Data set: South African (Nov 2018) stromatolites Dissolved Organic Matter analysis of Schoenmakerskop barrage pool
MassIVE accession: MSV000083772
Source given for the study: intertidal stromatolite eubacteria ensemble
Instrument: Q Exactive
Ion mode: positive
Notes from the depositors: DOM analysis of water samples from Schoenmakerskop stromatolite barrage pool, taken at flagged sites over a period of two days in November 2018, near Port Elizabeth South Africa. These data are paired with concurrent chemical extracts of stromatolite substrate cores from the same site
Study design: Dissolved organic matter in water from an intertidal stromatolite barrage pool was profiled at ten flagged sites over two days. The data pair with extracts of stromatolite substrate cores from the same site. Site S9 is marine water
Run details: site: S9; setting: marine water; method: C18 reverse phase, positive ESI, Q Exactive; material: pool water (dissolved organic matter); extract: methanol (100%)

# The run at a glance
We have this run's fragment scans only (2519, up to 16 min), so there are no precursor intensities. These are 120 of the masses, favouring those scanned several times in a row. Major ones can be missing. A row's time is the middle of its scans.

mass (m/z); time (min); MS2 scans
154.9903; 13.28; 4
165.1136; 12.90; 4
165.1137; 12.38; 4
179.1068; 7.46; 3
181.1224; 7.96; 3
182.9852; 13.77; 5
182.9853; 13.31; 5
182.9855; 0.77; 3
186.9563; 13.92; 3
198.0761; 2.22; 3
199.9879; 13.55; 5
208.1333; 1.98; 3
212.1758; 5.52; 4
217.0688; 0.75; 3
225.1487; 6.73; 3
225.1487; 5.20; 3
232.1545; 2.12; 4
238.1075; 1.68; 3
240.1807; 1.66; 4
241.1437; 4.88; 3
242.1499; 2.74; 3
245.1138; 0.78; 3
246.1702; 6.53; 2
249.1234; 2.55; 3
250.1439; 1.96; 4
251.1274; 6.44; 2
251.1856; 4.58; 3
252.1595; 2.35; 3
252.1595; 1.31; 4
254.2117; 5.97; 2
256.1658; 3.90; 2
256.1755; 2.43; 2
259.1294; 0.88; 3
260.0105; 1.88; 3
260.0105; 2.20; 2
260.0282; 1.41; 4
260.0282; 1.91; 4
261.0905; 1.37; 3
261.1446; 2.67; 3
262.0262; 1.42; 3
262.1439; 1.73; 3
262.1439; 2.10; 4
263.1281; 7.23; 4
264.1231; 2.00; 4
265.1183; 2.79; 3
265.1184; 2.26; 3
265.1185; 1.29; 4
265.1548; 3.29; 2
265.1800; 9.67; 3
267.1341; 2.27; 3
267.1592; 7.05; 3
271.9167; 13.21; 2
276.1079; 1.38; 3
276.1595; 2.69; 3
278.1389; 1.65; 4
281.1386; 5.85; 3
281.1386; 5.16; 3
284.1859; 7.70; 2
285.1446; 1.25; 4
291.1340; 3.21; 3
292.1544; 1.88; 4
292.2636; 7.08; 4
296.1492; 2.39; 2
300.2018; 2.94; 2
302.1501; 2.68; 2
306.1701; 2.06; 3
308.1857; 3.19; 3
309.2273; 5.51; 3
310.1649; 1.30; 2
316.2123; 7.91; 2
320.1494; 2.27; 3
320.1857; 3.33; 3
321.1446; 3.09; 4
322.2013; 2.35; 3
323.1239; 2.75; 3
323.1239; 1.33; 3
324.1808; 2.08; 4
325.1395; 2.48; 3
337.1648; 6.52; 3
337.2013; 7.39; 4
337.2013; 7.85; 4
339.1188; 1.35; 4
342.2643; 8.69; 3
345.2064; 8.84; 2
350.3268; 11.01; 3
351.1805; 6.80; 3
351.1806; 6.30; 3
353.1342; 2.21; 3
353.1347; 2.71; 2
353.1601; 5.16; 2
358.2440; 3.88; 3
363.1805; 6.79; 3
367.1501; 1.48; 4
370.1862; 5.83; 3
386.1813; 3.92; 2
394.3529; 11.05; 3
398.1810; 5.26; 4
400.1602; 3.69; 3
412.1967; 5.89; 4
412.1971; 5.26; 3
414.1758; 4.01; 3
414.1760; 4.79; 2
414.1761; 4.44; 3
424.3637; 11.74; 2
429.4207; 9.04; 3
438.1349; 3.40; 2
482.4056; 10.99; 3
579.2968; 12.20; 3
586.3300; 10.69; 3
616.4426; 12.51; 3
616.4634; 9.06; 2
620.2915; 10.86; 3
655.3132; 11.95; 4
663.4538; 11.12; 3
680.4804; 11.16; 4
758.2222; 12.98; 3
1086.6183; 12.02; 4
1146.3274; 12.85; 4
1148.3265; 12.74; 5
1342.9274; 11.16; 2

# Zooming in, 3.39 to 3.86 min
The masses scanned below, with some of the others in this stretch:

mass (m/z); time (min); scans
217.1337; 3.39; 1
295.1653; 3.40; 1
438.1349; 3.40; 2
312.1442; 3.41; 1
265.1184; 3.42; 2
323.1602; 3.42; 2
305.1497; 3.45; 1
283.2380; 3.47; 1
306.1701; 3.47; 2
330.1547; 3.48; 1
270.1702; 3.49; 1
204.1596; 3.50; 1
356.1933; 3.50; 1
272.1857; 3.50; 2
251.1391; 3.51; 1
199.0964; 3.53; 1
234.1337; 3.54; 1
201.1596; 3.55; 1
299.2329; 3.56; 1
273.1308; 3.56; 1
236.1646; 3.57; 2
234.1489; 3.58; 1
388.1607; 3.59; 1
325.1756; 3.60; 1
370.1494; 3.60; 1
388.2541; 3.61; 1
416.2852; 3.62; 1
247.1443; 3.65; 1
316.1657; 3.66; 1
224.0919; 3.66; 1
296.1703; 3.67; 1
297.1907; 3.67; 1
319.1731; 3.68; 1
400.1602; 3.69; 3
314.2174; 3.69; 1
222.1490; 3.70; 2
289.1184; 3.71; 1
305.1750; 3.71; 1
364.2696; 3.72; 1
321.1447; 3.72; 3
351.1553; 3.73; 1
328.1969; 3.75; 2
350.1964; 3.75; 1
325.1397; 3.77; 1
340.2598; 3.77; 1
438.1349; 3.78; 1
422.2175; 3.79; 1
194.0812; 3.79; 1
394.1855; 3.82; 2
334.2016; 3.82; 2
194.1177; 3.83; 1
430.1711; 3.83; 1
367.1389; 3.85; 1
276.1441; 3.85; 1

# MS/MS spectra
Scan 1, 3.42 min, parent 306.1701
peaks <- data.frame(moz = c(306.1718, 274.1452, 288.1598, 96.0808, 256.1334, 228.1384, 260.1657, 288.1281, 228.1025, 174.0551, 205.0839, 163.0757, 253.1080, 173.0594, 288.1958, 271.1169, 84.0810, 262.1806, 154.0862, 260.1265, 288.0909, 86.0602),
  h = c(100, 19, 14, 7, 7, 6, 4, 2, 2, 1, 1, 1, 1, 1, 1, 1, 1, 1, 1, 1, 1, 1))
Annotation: Likely formula C17H23NO4 ([M+H]+, ion C17H24NO4+). Confidence 0.87.
Peak assignments:
84.0810 C5H10N+
86.0602 C4H8NO+
96.0808 C6H10N+
154.0862 C8H12NO2+ (C9H12O2 lost)
163.0757 C10H11O2+ (C7H13NO2 lost)
173.0594 C11H9O2+ (C6H15NO2 lost)
174.0551 C10H8NO2+ (C7H16O2 lost)
228.1025 C14H14NO2+
228.1384 C15H18NO+ (C2H6O3 lost)
256.1334 C16H18NO2+
262.1806 C16H24NO2+ (CO2 lost)
288.1598 C17H22NO3+ (H2O lost)
306.1718 C17H24NO4+ (precursor)

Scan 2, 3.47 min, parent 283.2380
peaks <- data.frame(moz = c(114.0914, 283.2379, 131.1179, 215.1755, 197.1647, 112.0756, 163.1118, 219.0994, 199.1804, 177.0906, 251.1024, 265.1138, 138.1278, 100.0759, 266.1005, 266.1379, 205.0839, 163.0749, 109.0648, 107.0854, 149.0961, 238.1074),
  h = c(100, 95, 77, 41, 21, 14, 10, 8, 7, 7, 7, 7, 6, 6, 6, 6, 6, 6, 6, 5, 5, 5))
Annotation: Ion formula probably C16H31N2O2+. Confidence 0.51.
Peak assignments:
100.0759 C5H10NO+ (C11H21NO lost)
107.0854 C8H11+ (C8H20N2O2 lost)
109.0648 C7H9O+ (C9H22N2O lost)
112.0756 C6H10NO+ (C10H21NO lost)
114.0914 C6H12NO+ (C10H19NO lost)
131.1179 C6H15N2O+ (C10H16O lost)
138.1278 C9H16N+ (C7H15NO2 lost)
149.0961 C10H13O+
197.1647 C11H21N2O+ (C5H10O lost)
199.1804 C11H23N2O+ (C5H8O lost)
215.1755 C11H23N2O2+ (C5H8 lost)
283.2379 C16H31N2O2+ (precursor)

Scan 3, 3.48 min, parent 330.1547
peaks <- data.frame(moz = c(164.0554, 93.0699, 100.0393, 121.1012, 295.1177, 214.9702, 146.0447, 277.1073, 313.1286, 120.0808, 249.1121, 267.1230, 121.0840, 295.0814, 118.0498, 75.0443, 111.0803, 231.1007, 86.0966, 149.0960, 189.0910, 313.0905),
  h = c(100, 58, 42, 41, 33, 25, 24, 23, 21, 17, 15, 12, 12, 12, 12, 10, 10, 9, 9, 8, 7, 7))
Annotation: The ion is C15H24NO7+. Confidence 1.00.
Peak assignments:
75.0443 C3H7O2+
86.0966 C5H12N+
93.0699 C7H9+
100.0393 C4H6NO2+
111.0803 C7H11O+
118.0498 C4H8NO3+
120.0808 C8H10N+
121.1012 C9H13+
146.0447 C5H8NO4+ (C10H16O3 lost)
149.0960 C10H13O+ (C5H11NO6 lost)
164.0554 C5H10NO5+ (C10H14O2 lost)
189.0910 C12H13O2+
231.1007 C14H15O3+
249.1121 C14H17O4+
267.1230 C14H19O5+ (CH5NO2 lost)
277.1073 C15H17O5+ (2 H2O + NH3 lost)
295.1177 C15H19O6+ (H2O + NH3 lost)
313.1286 C15H21O7+ (NH3 lost)

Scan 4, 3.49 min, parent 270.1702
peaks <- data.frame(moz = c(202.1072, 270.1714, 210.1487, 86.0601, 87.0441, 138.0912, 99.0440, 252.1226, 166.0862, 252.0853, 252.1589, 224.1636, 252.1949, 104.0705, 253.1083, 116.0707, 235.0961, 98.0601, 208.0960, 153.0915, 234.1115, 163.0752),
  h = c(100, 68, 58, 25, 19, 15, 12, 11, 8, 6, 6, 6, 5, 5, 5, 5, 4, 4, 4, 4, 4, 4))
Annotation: The ion is C14H24NO4+. Confidence 0.99.
Peak assignments:
86.0601 C4H8NO+ (C10H16O3 lost)
87.0441 C4H7O2+ (C10H17NO2 lost)
98.0601 C5H8NO+ (C9H16O3 lost)
99.0440 C5H7O2+ (C9H17NO2 lost)
104.0705 C4H10NO2+ (C10H14O2 lost)
116.0707 C5H10NO2+ (C9H14O2 lost)
138.0912 C8H12NO+ (C6H12O3 lost)
153.0915 C9H13O2+ (C5H11NO2 lost)
166.0862 C9H12NO2+ (C5H12O2 lost)
202.1072 C9H16NO4+ (C5H8 lost)
208.0960 C11H14NO3+
210.1487 C12H20NO2+ (C2H4O2 lost)
224.1636 C13H22NO2+ (CH2O2 lost)
252.1589 C14H22NO3+ (H2O lost)
270.1714 C14H24NO4+ (precursor)

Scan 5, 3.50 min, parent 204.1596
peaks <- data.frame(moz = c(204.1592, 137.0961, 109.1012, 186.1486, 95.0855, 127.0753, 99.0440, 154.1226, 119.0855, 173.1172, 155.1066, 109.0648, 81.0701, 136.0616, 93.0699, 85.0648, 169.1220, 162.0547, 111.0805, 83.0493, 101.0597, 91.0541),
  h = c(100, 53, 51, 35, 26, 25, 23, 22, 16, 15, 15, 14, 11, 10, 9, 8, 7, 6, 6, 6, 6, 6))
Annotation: The ion is C10H22NO3+. Confidence 1.00.
Peak assignments:
81.0701 C6H9+
83.0493 C5H7O+
85.0648 C5H9O+ (C5H13NO2 lost)
91.0541 C7H7+
93.0699 C7H9+
95.0855 C7H11+
99.0440 C5H7O2+
101.0597 C5H9O2+ (C5H13NO lost)
109.0648 C7H9O+
109.1012 C8H13+
111.0805 C7H11O+
119.0855 C9H11+
127.0753 C7H11O2+
137.0961 C9H13O+
154.1226 C9H16NO+
155.1066 C9H15O2+
169.1220 C10H17O2+ (H2O + NH3 lost)
173.1172 C9H17O3+ (CH5N lost)
186.1486 C10H20NO2+ (H2O lost)
204.1592 C10H22NO3+ (precursor)

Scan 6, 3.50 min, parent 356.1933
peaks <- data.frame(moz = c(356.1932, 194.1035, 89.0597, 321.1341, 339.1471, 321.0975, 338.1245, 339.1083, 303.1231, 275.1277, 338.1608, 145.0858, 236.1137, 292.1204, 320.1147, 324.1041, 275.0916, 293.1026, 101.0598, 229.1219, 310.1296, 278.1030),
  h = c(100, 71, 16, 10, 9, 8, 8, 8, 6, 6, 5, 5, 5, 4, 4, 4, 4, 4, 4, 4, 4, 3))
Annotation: By mass alone: 145.0858 C7H13O3+, 101.0598 C5H9O2+, 89.0597 C4H9O2+.

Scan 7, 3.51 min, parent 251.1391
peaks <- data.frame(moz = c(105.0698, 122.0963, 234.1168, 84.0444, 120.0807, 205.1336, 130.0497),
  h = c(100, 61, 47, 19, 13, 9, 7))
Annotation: Likely formula C13H18N2O3 ([M+H]+, ion C13H19N2O3+). Confidence 0.99. Class: Carboxylic acids and derivatives.
Possible structures for C13H18N2O3 [M+H]+ (probability):
2-amino-5-oxo-5-(2-phenylethylamino)pentanoic acid, NC(CCC(=O)NCCc1ccccc1)C(=O)O (in silico) 0.23
other 0.77
Peak assignments:
84.0444 C4H6NO+ (C9H13NO2 lost)
105.0698 C8H9+ (C5H10N2O3 lost)
120.0807 C8H10N+ (C5H9NO3 lost)
122.0963 C8H12N+ (C5H7NO3 lost)
130.0497 C5H8NO3+ (C8H11N lost)
205.1336 C12H17N2O+ (CH2O2 lost)

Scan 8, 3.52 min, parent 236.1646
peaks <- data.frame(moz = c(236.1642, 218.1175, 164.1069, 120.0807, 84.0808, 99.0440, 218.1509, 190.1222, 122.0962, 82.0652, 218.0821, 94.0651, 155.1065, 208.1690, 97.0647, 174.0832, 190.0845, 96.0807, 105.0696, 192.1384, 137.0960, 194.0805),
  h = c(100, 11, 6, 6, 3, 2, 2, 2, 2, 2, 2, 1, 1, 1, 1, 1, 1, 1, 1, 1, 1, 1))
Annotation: The ion is C14H22NO2+. Confidence 0.97.
Peak assignments:
82.0652 C5H8N+ (C9H14O2 lost)
84.0808 C5H10N+ (C9H12O2 lost)
94.0651 C6H8N+ (C8H14O2 lost)
96.0807 C6H10N+ (C8H12O2 lost)
97.0647 C6H9O+ (C8H13NO lost)
99.0440 C5H7O2+ (C9H15N lost)
105.0696 C8H9+ (C6H13NO2 lost)
120.0807 C8H10N+ (C6H12O2 lost)
122.0962 C8H12N+ (C6H10O2 lost)
137.0960 C9H13O+ (C5H9NO lost)
155.1065 C9H15O2+ (C5H7N lost)
164.1069 C10H14NO+ (C4H8O lost)
190.1222 C12H16NO+ (C2H6O lost)
192.1384 C12H18NO+ (C2H4O lost)
208.1690 C13H22NO+ (CO lost)
236.1642 C14H22NO2+ (precursor)

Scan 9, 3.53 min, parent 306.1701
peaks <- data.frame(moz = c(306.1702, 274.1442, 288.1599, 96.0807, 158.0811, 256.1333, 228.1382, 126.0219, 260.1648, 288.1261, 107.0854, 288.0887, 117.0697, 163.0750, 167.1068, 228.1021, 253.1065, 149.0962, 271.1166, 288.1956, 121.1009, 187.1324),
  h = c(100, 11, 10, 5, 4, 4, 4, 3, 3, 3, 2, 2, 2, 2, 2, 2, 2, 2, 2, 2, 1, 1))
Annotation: Likely formula C17H23NO4 ([M+H]+, ion C17H24NO4+). Confidence 0.81.
Possible structures for C17H23NO4 [M+H]+ (probability):
COC1CC=C2CCN3CCCC4(O)COC(=O)C=C4C23C1 0.09
COC1CC=C2CCN3CCCC4(CO)OC(=O)C=C4C23C1 0.03
other 0.88
Peak assignments:
96.0807 C6H10N+
107.0854 C8H11+ (C9H13NO4 lost)
117.0697 C9H9+ (C8H15NO4 lost)
121.1009 C9H13+ (C8H11NO4 lost)
149.0962 C10H13O+ (C7H11NO3 lost)
158.0811 C7H12NO3+ (C10H12O lost)
163.0750 C10H11O2+ (C7H13NO2 lost)
167.1068 C10H15O2+ (C7H9NO2 lost)
187.1324 C10H19O3+ (C7H5NO lost)
228.1021 C14H14NO2+
228.1382 C15H18NO+ (C2H6O3 lost)
256.1333 C16H18NO2+
260.1648 C16H22NO2+ (CH2O2 lost)
274.1442 C16H20NO3+ (CH4O lost)
288.1599 C17H22NO3+ (H2O lost)
306.1702 C17H24NO4+ (precursor)

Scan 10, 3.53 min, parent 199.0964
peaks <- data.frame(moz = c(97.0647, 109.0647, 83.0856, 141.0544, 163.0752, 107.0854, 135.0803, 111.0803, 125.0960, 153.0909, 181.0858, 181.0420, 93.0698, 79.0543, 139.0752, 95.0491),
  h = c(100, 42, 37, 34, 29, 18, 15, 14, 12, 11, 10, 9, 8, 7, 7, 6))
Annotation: The ion is C10H15O4+. Confidence 1.00.
Peak assignments:
79.0543 C6H7+ (C4H8O4 lost)
83.0856 C6H11+ (C4H4O4 lost)
93.0698 C7H9+ (C3H6O4 lost)
95.0491 C6H7O+ (C4H8O3 lost)
97.0647 C6H9O+ (C4H6O3 lost)
107.0854 C8H11+ (C2H4O4 lost)
109.0647 C7H9O+ (C3H6O3 lost)
111.0803 C7H11O+ (C3H4O3 lost)
125.0960 C8H13O+ (C2H2O3 lost)
135.0803 C9H11O+ (CH2O2 + H2O lost)
139.0752 C8H11O2+ (C2H4O2 lost)
141.0544 C7H9O3+ (C3H6O lost)
153.0909 C9H13O2+ (CH2O2 lost)
163.0752 C10H11O2+ (2 H2O lost)
181.0858 C10H13O3+ (H2O lost)

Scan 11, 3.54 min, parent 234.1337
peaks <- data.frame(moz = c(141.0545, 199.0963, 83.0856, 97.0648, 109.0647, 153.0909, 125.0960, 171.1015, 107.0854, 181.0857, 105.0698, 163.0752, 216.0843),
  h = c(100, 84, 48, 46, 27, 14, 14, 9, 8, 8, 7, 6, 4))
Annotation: Likely formula C10H16O5 ([M+NH4]+, ion C10H20NO5+). Confidence 0.99.
Peak assignments:
83.0856 C6H11+ (C4H9NO5 lost)
97.0648 C6H9O+ (C4H11NO4 lost)
105.0698 C8H9+
107.0854 C8H11+
109.0647 C7H9O+
125.0960 C8H13O+ (C2H7NO4 lost)
141.0545 C7H9O3+
153.0909 C9H13O2+
163.0752 C10H11O2+
171.1015 C9H15O3+ (CH5NO2 lost)
181.0857 C10H13O3+ (2 H2O + NH3 lost)
199.0963 C10H15O4+ (H2O + NH3 lost)

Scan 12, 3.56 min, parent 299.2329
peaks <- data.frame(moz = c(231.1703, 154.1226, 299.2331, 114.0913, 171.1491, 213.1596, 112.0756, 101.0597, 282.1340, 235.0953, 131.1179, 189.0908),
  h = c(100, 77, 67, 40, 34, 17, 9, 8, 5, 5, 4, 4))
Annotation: Likely formula C16H30N2O3 ([M+H]+, ion C16H31N2O3+). Confidence 0.72.
Peak assignments:
101.0597 C5H9O2+ (C11H22N2O lost)
112.0756 C6H10NO+ (C10H21NO2 lost)
114.0913 C6H12NO+ (C10H19NO2 lost)
131.1179 C6H15N2O+ (C10H16O2 lost)
154.1226 C9H16NO+ (C7H15NO2 lost)
171.1491 C9H19N2O+ (C7H12O2 lost)
213.1596 C11H21N2O2+ (C5H10O lost)
231.1703 C11H23N2O3+ (C5H8 lost)
299.2331 C16H31N2O3+ (precursor)

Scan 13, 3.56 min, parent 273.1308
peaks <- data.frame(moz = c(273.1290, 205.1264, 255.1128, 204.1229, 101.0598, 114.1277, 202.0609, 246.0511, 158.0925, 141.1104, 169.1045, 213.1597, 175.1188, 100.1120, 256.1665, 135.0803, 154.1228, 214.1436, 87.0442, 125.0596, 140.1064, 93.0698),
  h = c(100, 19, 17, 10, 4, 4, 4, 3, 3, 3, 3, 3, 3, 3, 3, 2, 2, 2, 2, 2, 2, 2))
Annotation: By mass alone: 158.0925 C6H12N3O2+, 154.1228 C9H16NO+, 135.0803 C9H11O+, 114.1277 C7H16N+, 101.0598 C5H9O2+, 100.1120 C6H14N+, 93.0698 C7H9+, 87.0442 C4H7O2+.

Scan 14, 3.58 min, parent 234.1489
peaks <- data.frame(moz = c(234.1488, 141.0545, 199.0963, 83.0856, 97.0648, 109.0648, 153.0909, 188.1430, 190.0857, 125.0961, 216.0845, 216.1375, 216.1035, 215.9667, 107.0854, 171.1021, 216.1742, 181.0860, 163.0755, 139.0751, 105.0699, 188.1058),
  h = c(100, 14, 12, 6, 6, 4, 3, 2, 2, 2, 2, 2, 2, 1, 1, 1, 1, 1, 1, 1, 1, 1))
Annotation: Ion formula probably C14H20NO2+.

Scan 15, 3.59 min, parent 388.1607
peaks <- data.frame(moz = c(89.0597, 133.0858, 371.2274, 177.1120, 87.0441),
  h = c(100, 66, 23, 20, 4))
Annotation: Likely formula C17H22O9 ([M+NH4]+, ion C17H26NO9+). Confidence 0.87.
Peak assignments:
87.0441 C4H7O2+
89.0597 C4H9O2+
133.0858 C6H13O3+
177.1120 C8H17O4+

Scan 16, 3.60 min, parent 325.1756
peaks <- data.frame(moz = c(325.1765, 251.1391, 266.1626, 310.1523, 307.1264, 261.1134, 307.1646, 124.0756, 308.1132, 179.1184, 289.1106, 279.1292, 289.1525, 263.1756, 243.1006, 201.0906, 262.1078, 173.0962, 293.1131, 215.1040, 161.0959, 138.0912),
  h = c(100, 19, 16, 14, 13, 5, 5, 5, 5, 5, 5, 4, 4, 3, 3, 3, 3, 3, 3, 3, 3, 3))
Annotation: Ion formula probably C16H25N2O5+. Confidence 0.69.
Peak assignments:
124.0756 C7H10NO+
138.0912 C8H12NO+ (C8H13NO4 lost)
161.0959 C11H13O+ (C5H12N2O4 lost)
173.0962 C12H13O+ (C4H12N2O4 lost)
179.1184 C10H15N2O+ (C6H10O4 lost)
201.0906 C13H13O2+
251.1391 C13H19N2O3+ (C3H6O2 lost)
262.1078 C14H16NO4+
263.1756 C15H23N2O2+ (CH2O3 lost)
266.1626 C14H22N2O3+•
307.1646 C16H23N2O4+ (H2O lost)
310.1523 C15H22N2O5+•
325.1765 C16H25N2O5+ (precursor)

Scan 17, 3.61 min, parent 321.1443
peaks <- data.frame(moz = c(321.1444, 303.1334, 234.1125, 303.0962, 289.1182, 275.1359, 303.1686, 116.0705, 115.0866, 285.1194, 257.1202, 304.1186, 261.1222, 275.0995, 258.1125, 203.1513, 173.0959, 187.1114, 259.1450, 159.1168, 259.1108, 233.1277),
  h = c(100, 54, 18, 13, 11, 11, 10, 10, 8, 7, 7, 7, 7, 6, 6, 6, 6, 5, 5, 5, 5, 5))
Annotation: Ion formula probably C16H21N2O5+. Confidence 0.89.
Peak assignments:
115.0866 C5H11N2O+
116.0705 C5H10NO2+
159.1168 C12H15+ (C4H6N2O5 lost)
173.0959 C12H13O+ (C4H8N2O4 lost)
187.1114 C13H15O+ (C3H6N2O4 lost)
233.1277 C13H17N2O2+ (C3H4O3 lost)
234.1125 C13H16NO3+ (C3H5NO2 lost)
258.1125 C15H16NO3+ (CH5NO2 lost)
259.1450 C15H19N2O2+ (CH2O3 lost)
289.1182 C15H17N2O4+ (CH4O lost)
303.1334 C16H19N2O4+ (H2O lost)
304.1186 C16H18NO5+ (NH3 lost)
321.1444 C16H21N2O5+ (precursor)

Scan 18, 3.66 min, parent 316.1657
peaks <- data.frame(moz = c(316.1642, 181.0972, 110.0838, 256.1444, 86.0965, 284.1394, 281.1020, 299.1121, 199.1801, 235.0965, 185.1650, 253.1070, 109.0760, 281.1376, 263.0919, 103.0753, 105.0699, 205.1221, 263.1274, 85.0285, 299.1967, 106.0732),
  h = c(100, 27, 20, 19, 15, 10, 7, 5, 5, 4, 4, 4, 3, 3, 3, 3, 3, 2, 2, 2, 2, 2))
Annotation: Candidate ion formulas, none certain: C17H22N3O3+ 0.53. The first would be C17H21N3O3 as [M+H]+. Assuming C17H22N3O3+: assigned ions: 284.1394 C16H18N3O2+, 256.1444 C15H18N3O+, 205.1221 C13H17O2+, 181.0972 C9H13N2O2+, 109.0760 C6H9N2+, 105.0699 C8H9+, 103.0753 C5H11O2+, 86.0965 C5H12N+, 85.0285 C4H5O2+. Precursor loses CH4O to 284.1394, C2H4O2 to 256.1444.

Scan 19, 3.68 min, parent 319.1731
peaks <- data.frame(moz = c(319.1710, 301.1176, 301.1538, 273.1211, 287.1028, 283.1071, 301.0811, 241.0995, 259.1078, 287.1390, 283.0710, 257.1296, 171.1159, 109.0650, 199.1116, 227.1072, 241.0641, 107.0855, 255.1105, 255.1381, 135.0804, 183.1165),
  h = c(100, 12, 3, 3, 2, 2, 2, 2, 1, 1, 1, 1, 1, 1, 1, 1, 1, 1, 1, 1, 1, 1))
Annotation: The ion is C13H28NaO7+. This ion alone may not settle the call.

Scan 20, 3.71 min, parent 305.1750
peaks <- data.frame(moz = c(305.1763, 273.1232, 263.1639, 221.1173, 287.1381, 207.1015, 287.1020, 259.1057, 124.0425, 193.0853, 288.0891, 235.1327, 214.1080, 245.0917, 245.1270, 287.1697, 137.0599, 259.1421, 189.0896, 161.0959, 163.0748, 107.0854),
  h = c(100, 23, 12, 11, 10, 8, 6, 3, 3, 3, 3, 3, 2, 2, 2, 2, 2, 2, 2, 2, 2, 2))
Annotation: Ion formula probably C18H25O4+. This spectrum alone may not be enough to confirm it.

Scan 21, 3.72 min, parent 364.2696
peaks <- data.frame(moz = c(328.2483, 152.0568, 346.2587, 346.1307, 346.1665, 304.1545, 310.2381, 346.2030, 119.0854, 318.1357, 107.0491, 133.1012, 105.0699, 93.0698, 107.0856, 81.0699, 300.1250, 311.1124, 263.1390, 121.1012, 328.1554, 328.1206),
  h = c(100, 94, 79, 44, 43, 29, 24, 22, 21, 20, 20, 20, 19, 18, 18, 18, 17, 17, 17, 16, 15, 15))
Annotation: Ion formula probably C18H38NO6+. Confidence 0.53.
Peak assignments:
81.0699 C6H9+
93.0698 C7H9+
105.0699 C8H9+
107.0491 C7H7O+
107.0856 C8H11+
119.0854 C9H11+
121.1012 C9H13+
133.1012 C10H13+
310.2381 C18H32NO3+ (3 H2O lost)
328.2483 C18H34NO4+ (2 H2O lost)
346.2587 C18H36NO5+ (H2O lost)

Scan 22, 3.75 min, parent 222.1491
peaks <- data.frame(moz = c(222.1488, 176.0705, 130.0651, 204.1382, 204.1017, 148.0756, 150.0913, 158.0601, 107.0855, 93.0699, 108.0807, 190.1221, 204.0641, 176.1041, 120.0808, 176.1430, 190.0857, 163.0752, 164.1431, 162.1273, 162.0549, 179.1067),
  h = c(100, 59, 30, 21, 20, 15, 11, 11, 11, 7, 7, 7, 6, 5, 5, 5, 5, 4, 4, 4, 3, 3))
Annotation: Ion formula probably C13H20NO2+.

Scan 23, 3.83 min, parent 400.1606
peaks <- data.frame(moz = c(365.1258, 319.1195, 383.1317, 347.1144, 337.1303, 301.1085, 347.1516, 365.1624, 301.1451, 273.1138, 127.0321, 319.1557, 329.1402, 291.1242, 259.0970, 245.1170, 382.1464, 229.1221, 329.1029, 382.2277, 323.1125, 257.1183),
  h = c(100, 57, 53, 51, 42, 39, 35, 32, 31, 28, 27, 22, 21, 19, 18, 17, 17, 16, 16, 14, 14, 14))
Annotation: Ion formula probably C18H26NO9+. This spectrum alone may not be enough to confirm it.

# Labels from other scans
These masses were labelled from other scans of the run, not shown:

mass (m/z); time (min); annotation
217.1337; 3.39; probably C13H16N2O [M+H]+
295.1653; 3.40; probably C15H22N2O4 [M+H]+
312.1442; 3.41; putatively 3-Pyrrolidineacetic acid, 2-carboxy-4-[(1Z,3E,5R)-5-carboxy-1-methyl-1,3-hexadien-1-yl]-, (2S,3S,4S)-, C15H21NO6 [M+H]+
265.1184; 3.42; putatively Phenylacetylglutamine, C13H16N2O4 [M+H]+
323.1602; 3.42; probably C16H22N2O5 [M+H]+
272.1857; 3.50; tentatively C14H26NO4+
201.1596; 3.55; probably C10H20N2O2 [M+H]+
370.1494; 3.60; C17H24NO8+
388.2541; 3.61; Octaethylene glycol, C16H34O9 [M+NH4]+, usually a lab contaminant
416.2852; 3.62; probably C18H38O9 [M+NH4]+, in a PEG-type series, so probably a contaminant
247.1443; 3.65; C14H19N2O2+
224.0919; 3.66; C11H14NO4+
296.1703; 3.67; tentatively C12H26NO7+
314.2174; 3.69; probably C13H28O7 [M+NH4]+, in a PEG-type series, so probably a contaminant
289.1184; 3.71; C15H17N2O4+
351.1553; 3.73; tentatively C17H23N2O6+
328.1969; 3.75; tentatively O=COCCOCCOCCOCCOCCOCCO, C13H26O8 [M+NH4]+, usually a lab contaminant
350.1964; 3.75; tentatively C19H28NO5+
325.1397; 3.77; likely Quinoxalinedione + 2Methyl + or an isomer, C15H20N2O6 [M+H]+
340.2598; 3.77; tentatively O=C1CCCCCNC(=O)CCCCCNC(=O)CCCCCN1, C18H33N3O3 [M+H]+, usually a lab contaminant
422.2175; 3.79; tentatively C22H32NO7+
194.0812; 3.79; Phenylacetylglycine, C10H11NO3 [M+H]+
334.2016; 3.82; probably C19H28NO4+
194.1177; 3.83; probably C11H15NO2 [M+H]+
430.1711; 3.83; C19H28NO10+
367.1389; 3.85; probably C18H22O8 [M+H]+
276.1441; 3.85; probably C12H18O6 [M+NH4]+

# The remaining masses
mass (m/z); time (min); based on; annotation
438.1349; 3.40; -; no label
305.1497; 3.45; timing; probably [M+H-H2O]+ of the molecule that gives 323.1602 (C16H22N2O5)
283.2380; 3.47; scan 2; tentatively C16H31N2O2+
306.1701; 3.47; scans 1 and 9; probably C17H23NO4 [M+H]+
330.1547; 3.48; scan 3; C15H24NO7+
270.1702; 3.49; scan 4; C14H24NO4+
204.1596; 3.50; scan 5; C10H22NO3+
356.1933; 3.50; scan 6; no label
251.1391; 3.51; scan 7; probably C13H18N2O3 [M+H]+
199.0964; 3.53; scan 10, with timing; probably [M+H-H2O]+ of the molecule that gives 234.1337 (C10H16O5)
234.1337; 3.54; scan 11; probably C10H16O5 [M+NH4]+
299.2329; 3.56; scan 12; probably C16H30N2O3 [M+H]+
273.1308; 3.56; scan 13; no label
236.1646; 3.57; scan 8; C14H22NO2+
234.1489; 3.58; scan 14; tentatively C14H20NO2+
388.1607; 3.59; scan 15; probably C17H22O9 [M+NH4]+
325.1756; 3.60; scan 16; tentatively C16H25N2O5+
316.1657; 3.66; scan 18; no label
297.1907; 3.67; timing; probably [M+H]+ of the molecule that gives 314.2174 (C13H28O7), in a PEG-type series, so probably a contaminant
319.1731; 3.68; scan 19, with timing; probably [M+Na]+ of the molecule that gives 314.2174 (C13H28O7), in a PEG-type series, so probably a contaminant
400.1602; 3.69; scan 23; tentatively C18H26NO9+
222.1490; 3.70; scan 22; tentatively C13H20NO2+
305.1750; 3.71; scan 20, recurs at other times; tentatively C18H25O4+ (perhaps background, or a peak's tail)
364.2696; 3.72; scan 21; tentatively C18H38NO6+
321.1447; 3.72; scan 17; tentatively C16H21N2O5+
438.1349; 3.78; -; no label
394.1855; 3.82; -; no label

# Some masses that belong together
- At 3.42 min, 2 masses probably come from one molecule, C16H22N2O5: 323.1602 [M+H]+ and 305.1497 [M+H-H2O]+.
- At 3.54 min, 2 masses probably come from one molecule, C10H16O5: 234.1337 [M+NH4]+ and 199.0964 [M+H-H2O]+.
- At 3.69 min, 3 masses probably come from one molecule, C13H28O7, in a PEG-type series, so probably a contaminant: 314.2174 [M+NH4]+, 297.1907 [M+H]+ and 319.1731 [M+Na]+.